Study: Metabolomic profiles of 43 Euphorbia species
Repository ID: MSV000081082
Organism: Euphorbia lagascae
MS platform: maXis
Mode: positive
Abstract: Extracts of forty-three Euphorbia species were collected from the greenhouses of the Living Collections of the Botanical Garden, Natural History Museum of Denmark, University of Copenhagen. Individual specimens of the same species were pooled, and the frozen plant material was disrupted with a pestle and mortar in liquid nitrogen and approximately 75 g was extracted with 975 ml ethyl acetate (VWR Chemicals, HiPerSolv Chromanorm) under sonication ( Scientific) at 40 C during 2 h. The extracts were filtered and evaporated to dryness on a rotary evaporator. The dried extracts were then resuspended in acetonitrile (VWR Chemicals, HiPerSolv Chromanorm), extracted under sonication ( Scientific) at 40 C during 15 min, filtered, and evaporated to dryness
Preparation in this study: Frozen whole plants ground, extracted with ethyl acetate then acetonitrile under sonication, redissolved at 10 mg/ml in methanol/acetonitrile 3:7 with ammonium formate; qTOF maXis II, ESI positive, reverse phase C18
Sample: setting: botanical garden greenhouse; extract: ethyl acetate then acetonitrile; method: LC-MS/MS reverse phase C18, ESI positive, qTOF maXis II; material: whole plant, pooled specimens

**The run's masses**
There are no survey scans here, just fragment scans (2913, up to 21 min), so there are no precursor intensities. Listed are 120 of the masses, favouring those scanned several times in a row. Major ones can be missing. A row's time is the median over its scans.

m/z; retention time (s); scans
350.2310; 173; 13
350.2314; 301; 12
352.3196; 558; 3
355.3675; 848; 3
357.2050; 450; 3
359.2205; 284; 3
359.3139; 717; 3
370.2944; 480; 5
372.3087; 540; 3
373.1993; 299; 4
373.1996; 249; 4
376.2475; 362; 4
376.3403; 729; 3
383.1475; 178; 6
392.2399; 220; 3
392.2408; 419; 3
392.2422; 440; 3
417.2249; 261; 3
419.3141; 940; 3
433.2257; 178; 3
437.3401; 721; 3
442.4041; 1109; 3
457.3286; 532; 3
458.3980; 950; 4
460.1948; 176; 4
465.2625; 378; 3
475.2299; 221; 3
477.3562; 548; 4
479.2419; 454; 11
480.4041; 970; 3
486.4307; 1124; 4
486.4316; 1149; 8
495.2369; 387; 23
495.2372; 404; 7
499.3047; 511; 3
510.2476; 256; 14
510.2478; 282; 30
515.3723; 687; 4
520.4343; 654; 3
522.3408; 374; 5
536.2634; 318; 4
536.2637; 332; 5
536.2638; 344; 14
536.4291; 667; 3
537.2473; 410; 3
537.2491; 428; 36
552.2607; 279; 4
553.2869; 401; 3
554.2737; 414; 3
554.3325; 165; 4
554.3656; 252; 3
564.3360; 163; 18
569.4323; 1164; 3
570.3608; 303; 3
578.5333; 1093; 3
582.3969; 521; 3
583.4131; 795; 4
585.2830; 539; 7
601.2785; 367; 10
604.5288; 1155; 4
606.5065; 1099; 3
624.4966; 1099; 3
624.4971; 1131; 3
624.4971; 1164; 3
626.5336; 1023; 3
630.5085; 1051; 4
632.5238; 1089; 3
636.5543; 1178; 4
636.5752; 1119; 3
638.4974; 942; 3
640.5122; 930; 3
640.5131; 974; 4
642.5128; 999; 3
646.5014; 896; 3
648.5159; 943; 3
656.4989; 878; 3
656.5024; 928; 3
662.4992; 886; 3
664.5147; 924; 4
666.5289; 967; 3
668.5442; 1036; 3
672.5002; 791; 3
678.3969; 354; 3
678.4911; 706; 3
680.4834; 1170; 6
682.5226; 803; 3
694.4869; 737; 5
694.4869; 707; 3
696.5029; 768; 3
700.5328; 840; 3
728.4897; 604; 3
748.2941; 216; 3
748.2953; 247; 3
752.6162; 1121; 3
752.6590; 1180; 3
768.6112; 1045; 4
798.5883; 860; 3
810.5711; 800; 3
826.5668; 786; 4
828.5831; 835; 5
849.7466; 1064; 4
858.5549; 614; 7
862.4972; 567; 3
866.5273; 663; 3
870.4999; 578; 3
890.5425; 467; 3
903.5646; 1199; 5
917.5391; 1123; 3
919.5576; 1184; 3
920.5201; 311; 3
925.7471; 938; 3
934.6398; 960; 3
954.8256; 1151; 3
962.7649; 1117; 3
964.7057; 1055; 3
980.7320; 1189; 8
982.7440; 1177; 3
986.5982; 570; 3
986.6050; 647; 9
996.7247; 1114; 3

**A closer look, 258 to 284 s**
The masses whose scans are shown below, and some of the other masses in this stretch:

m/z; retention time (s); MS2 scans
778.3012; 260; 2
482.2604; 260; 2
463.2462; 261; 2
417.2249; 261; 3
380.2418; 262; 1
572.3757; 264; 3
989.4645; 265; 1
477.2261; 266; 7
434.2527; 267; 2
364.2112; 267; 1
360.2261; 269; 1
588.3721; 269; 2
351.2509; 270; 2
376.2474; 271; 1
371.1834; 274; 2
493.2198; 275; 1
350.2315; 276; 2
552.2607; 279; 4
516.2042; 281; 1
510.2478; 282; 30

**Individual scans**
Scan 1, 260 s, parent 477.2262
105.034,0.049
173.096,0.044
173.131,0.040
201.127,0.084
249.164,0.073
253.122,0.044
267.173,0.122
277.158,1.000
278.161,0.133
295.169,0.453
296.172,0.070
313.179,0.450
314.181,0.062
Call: Ion formula probably C29H33O6+.

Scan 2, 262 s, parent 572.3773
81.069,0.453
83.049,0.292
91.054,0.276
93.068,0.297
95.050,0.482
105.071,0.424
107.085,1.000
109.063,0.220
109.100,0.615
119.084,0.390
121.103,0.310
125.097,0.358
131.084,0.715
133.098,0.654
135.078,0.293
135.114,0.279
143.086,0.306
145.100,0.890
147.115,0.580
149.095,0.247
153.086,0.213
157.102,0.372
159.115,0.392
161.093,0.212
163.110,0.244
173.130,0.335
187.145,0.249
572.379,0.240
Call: Ion formula probably C30H54NO9+. This scan alone may not settle the call. Confidence 0.74.
Assigned peaks: 81.069 C6H9+ | 83.049 C5H7O+ | 91.054 C7H7+ | 93.068 C7H9+ | 107.085 C8H11+ | 109.063 C7H9O+ | 109.100 C8H13+ | 119.084 C9H11+ | 131.084 C10H11+ | 145.100 C11H13+ | 149.095 C10H13O+ | 159.115 C12H15+ | 163.110 C11H15O+ | 572.379 C30H54NO9+ (precursor)

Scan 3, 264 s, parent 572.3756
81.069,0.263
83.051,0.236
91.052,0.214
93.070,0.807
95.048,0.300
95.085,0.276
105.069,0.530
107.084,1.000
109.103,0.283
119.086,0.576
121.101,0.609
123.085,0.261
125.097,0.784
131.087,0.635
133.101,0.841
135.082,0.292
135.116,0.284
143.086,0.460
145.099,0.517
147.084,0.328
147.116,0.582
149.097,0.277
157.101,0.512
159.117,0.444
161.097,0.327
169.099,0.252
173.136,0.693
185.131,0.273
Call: Ion formula probably C30H54NO9+. This scan alone may not settle the call.

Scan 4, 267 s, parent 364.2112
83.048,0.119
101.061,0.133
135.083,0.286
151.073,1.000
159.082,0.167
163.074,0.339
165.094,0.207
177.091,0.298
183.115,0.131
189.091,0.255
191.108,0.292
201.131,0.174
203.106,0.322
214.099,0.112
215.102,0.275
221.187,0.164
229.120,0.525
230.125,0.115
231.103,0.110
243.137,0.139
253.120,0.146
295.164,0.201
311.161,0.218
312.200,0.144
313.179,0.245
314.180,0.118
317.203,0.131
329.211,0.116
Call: Composition C20H30NO5+; not identified further. This scan alone may not settle the call.

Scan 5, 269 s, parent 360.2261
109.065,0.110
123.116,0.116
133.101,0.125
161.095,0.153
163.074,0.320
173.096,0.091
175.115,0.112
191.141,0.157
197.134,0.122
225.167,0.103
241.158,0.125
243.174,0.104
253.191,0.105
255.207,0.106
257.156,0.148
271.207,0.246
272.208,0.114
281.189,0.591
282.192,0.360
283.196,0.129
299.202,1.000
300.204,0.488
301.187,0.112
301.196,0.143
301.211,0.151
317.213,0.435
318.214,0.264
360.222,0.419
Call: Mass differences fit C2H2O to 318.214. By mass alone: 123.116 C9H15+.

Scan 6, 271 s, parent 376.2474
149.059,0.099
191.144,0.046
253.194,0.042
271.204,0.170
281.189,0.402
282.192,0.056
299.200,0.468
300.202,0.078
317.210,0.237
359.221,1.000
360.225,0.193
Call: Likely formula C22H30O4 ([M+NH4]+, ion C22H34NO4+).

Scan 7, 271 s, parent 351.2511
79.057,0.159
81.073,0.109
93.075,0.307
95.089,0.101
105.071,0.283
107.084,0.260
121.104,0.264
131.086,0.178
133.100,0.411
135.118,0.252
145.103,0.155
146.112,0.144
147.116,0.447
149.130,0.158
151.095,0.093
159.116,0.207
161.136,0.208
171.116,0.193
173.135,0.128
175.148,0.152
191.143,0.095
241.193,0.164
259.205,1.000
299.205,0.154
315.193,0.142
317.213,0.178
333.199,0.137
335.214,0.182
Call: By mass alone: 159.116 C12H15+, 107.084 C8H11+.

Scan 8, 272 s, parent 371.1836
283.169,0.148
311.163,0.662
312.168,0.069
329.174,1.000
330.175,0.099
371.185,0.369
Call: Ion formula probably C22H27O5+. May be an in-source fragment. Confidence 0.75.
Assigned peaks: 311.163 C20H23O3+ loss of C2H4O2 | 329.174 C20H25O4+ loss of C2H2O | 371.185 C22H27O5+ (precursor)

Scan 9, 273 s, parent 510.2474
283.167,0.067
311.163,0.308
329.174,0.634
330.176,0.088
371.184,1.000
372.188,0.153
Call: Composition C29H36NO7+; not identified further. Confidence 0.97.
Assigned peaks: 283.167 C19H23O2+ | 311.163 C20H23O3+ | 371.184 C22H27O5+

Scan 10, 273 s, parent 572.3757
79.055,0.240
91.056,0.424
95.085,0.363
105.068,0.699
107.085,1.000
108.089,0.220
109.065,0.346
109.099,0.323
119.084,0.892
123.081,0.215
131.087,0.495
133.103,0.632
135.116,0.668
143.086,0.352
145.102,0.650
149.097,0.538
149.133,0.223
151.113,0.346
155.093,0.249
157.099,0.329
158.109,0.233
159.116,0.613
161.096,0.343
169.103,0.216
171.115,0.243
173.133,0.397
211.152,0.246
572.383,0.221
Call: Ion formula probably C30H54NO9+.

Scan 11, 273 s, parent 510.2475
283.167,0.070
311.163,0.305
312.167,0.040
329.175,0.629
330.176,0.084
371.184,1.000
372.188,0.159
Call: Composition C29H36NO7+; not identified further. Confidence 0.97.
Assigned peaks: 283.167 C19H23O2+ | 311.163 C20H23O3+ | 329.175 C23H23NO+•

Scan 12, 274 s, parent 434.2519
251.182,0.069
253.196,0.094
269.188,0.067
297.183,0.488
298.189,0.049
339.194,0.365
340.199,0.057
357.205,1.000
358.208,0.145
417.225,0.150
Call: Likely formula C24H32O6 ([M+NH4]+, ion C24H36NO6+). Confidence 0.99. Likely class: Prenol lipids.
Assigned peaks: 251.182 C12H27O5+ | 269.188 C19H25O+ | 297.183 C20H25O2+ | 339.194 C22H27O3+ | 357.205 C22H29O4+ loss of C2H7NO2 | 417.225 C24H33O6+ loss of NH3

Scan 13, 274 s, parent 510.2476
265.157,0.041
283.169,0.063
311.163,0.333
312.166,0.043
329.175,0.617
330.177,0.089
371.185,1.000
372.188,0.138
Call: Composition C29H36NO7+; not identified further. Confidence 0.97.
Assigned peaks: 265.157 C19H21O+ | 311.163 C20H23O3+ | 329.175 C23H23NO+•

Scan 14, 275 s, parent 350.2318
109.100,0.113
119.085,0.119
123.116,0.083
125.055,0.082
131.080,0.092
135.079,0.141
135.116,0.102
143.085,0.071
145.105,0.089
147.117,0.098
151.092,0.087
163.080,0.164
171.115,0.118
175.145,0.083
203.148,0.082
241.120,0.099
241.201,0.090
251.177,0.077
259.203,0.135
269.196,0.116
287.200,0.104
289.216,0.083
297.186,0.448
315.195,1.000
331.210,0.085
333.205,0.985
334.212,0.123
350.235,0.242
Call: Composition C20H32NO4+; not identified further. Confidence 0.94.
Assigned peaks: 109.100 C8H13+ | 119.085 C9H11+ | 123.116 C9H15+ | 135.079 C9H11O+ | 143.085 C11H11+ | 171.115 C13H15+ | 251.177 C19H23+ | 259.203 C18H27O+ loss of C2H5NO3 | 333.205 C20H29O4+ loss of NH3 | 334.212 C20H30O4+•

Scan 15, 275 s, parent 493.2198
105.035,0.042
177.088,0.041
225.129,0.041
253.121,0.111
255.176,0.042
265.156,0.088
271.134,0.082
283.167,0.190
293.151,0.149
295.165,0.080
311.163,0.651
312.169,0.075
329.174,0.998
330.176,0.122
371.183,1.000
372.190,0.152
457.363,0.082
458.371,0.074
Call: Likely formula C29H32O7 ([M+H]+, ion C29H33O7+). Confidence 0.79. Likely class: Prenol lipids.
Possible structures for C29H32O7 [M+H]+ (probability): Anthoptilide D, CC(=O)OC1C(=O)C=C(C)C2CC3=C(C)C(=O)OC3C=C(C)CCC(OC(=O)c3ccccc3)C21C, p=0.17 | not listed, p=0.83
Assigned peaks: 253.121 C17H17O2+ | 265.156 C19H21O+ | 283.167 C19H23O2+ | 293.151 C20H21O2+ | 311.163 C20H23O3+ | 329.174 C20H25O4+ | 371.183 C22H27O5+ | 372.190 C22H28O5+•

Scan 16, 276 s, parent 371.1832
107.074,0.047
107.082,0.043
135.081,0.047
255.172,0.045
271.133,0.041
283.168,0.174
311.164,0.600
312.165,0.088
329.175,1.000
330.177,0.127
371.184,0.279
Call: Ion formula probably C22H27O5+. May be an in-source fragment.

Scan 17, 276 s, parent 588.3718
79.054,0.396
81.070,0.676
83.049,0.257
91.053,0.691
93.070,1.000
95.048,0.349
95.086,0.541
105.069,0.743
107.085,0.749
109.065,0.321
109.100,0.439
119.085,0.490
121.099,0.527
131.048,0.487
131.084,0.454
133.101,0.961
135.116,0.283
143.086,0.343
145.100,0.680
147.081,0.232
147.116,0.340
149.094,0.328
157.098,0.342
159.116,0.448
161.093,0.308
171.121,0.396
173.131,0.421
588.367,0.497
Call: Likely formula C30H50O10 ([M+NH4]+, ion C30H54NO10+). Confidence 0.91.
Assigned peaks: 79.054 C6H7+ | 83.049 C5H7O+ | 91.053 C7H7+ | 93.070 C7H9+ | 95.048 C6H7O+ | 95.086 C7H11+ | 105.069 C8H9+ | 107.085 C8H11+ | 109.100 C8H13+ | 119.085 C9H11+ | 131.048 C9H7O+ | 131.084 C10H11+ | 145.100 C11H13+ | 149.094 C10H13O+ | 159.116 C12H15+ | 173.131 C13H17+ | 588.367 C30H54NO10+ (precursor)

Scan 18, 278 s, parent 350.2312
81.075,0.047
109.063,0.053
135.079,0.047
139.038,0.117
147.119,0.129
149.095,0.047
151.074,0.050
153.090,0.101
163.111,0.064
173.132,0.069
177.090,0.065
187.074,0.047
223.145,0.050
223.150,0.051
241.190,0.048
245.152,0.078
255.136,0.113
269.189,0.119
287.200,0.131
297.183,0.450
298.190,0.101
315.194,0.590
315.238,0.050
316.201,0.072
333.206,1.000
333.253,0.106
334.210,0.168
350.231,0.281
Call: Likely formula C20H28O4 ([M+NH4]+, ion C20H32NO4+). Confidence 0.95.
Assigned peaks: 109.063 C7H9O+ | 135.079 C9H11O+ | 139.038 C7H7O3+ | 149.095 C10H13O+ | 151.074 C9H11O2+ | 153.090 C9H13O2+ | 163.111 C11H15O+ | 177.090 C11H13O2+ | 187.074 C12H11O2+ | 245.152 C16H21O2+ | 255.136 C17H19O2+ | 269.189 C19H25O+ | 287.200 C19H27O2+ loss of CH5NO2 | 297.183 C20H25O2+ loss of 2 H2O + NH3 | 298.190 C20H26O2+• | 315.194 C20H27O3+ loss of H2O + NH3 | 350.231 C20H32NO4+ (precursor)

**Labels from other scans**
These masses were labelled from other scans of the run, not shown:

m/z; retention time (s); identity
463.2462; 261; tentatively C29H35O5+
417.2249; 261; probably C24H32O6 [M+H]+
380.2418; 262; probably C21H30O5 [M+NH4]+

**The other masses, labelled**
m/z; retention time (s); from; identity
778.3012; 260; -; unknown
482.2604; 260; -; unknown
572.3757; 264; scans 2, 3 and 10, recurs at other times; tentatively C30H54NO9+ (perhaps background, or a peak's tail)
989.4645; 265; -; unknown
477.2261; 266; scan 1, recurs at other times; tentatively C29H33O6+ (perhaps background, or a peak's tail)
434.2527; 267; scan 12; probably C24H32O6 [M+NH4]+
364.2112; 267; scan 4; probably C20H30NO5+
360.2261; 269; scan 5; unknown
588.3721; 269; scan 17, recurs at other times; probably C30H50O10 [M+NH4]+ (perhaps background, or a peak's tail)
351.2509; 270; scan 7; unknown
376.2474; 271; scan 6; probably C22H30O4 [M+NH4]+
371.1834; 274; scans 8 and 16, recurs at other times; tentatively C22H27O5+ (perhaps background, or a peak's tail)
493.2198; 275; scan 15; probably C29H32O7 [M+H]+
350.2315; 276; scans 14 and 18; probably C20H28O4 [M+NH4]+
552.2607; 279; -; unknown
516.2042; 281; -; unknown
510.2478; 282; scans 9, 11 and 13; C29H36NO7+